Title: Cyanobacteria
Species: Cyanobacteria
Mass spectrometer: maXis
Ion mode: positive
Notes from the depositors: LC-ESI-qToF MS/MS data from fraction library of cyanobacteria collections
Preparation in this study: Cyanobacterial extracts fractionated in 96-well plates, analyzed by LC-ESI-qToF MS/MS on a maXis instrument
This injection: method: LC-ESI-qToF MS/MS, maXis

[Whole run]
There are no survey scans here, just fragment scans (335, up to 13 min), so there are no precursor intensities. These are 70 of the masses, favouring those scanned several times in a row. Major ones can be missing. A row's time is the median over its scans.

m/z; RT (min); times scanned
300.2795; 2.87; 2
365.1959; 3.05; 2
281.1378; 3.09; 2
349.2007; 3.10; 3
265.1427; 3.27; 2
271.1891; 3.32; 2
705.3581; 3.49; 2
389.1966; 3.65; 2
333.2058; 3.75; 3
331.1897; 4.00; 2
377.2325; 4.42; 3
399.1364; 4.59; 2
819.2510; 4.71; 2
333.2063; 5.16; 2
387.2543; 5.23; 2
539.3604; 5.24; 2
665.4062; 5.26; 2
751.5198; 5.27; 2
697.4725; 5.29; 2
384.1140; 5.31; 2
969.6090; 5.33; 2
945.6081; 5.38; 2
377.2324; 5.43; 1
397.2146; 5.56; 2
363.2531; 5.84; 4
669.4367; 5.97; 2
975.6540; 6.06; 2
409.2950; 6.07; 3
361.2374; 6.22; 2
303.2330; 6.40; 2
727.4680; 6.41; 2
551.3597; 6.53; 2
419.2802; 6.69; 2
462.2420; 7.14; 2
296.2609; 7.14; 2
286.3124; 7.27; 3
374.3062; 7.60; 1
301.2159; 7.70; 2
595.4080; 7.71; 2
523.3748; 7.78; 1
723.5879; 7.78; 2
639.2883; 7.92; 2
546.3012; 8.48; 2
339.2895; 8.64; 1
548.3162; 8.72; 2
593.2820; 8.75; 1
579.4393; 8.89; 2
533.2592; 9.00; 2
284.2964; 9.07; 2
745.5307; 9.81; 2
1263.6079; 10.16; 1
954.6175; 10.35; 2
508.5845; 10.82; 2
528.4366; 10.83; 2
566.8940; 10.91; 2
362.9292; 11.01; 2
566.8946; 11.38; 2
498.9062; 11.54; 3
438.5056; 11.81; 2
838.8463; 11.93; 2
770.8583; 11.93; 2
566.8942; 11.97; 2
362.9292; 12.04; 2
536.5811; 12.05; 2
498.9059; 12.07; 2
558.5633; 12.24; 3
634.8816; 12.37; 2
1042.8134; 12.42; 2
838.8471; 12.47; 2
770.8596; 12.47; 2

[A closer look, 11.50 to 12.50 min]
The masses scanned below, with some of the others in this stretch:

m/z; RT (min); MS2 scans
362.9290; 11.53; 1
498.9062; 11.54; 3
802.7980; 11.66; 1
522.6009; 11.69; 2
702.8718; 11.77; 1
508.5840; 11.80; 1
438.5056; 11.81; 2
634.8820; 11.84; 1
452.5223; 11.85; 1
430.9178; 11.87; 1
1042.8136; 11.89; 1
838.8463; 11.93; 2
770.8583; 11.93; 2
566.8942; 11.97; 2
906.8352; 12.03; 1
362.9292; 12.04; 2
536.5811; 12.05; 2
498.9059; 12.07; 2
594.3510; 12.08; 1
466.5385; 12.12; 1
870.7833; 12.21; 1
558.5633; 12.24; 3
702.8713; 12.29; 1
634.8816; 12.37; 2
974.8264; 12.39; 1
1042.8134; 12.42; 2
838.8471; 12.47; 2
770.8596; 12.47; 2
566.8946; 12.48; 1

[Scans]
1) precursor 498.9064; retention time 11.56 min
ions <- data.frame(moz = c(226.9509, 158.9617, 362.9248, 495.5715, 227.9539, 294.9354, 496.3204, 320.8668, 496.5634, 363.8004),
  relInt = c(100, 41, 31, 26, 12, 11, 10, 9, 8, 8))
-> Reads as inorganic or metal-containing ion.

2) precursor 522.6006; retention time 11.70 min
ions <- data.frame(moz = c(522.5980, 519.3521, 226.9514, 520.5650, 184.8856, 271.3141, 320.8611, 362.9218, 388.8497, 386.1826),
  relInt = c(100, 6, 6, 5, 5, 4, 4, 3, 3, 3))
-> Best ion formula, uncertain: C36H76N+. This scan alone may not settle the call.

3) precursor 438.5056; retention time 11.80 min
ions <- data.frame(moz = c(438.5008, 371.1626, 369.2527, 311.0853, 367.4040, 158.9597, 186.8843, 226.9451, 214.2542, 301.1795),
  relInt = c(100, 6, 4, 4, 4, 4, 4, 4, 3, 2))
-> Best ion formula, uncertain: C30H64N+. This scan alone may not settle the call.

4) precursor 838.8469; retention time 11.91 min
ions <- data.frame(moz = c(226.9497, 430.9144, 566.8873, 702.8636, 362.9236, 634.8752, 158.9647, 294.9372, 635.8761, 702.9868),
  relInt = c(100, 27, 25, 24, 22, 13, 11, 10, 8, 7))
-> Probably not a sample metabolite as such: salt cluster ion, C12H8O20F6Na11+. This scan alone may not settle the call.

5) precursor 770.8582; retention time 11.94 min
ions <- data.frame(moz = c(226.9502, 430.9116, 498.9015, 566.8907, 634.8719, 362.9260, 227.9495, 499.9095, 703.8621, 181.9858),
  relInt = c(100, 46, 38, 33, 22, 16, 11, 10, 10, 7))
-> Probably not a sample metabolite as such: salt cluster ion, C11H7O18F6Na10+.

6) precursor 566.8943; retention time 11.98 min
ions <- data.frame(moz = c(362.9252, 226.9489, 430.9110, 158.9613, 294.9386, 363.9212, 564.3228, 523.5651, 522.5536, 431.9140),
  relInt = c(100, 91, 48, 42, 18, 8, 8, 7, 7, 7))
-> Reads as inorganic or metal-containing ion.

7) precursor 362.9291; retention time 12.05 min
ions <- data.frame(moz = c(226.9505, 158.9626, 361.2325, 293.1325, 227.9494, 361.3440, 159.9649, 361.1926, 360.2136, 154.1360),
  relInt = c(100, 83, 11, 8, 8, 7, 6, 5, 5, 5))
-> Reads as salt cluster ion.

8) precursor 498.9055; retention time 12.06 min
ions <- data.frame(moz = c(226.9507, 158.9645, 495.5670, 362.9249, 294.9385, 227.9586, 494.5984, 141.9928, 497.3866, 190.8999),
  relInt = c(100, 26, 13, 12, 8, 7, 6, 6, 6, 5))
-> Reads as salt cluster ion.

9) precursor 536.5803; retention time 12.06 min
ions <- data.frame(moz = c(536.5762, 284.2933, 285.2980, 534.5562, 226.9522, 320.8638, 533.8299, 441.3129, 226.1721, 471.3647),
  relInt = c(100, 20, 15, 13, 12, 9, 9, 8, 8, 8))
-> Best ion formula, uncertain: C36H74NO+.

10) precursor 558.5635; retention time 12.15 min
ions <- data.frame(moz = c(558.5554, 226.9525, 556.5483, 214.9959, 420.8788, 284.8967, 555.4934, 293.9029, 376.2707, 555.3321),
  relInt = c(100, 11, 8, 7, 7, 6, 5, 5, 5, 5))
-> Best ion formula, uncertain: C36H73NNaO+. This ion alone may not settle the call.

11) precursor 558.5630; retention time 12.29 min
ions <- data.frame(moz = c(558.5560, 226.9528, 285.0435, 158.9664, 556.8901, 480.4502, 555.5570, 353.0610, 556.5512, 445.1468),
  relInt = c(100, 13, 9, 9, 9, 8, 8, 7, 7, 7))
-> Best ion formula, uncertain: C36H73NNaO+. This ion alone may not settle the call.

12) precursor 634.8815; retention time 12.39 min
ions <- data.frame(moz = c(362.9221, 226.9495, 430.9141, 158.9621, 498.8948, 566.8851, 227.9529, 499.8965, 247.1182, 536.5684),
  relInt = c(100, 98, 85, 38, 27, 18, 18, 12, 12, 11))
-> Reads as inorganic or metal-containing ion.

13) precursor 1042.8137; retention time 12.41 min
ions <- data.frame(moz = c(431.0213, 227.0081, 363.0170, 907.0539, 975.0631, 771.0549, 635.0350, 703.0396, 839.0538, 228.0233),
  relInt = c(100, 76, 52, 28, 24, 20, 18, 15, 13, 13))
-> Best ion formula, uncertain: C64H109NNaO8+. This ion alone may not settle the call.

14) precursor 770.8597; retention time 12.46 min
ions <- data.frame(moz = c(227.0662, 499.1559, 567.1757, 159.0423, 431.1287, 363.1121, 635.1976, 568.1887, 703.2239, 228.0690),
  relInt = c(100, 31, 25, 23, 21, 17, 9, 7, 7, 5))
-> Probably not a sample metabolite as such: salt cluster ion, C11H7O18F6Na10+. This scan alone may not settle the call.

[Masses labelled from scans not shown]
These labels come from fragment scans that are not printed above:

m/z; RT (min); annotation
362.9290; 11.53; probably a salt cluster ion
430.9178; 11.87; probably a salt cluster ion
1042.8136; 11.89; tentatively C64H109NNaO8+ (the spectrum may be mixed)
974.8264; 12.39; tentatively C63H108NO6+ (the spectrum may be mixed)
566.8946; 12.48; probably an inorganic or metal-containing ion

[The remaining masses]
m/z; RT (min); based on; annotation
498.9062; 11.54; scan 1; probably an inorganic or metal-containing ion
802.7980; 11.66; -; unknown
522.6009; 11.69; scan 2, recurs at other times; tentatively C36H76N+ (perhaps background, or a peak's tail)
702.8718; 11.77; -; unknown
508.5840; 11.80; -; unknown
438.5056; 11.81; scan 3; tentatively C30H64N+
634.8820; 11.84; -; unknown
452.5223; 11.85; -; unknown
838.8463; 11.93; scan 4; probably a salt cluster ion
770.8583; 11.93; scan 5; probably a salt cluster ion
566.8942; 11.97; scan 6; probably an inorganic or metal-containing ion
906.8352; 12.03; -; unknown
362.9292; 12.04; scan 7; probably a salt cluster ion
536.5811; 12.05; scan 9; tentatively C36H74NO+
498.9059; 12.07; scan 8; probably a salt cluster ion
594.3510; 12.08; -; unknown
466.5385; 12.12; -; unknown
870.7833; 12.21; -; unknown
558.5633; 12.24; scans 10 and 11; tentatively C36H73NNaO+
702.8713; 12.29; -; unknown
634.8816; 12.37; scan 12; probably an inorganic or metal-containing ion
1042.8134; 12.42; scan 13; tentatively C64H109NNaO8+
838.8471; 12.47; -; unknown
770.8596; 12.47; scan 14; probably a salt cluster ion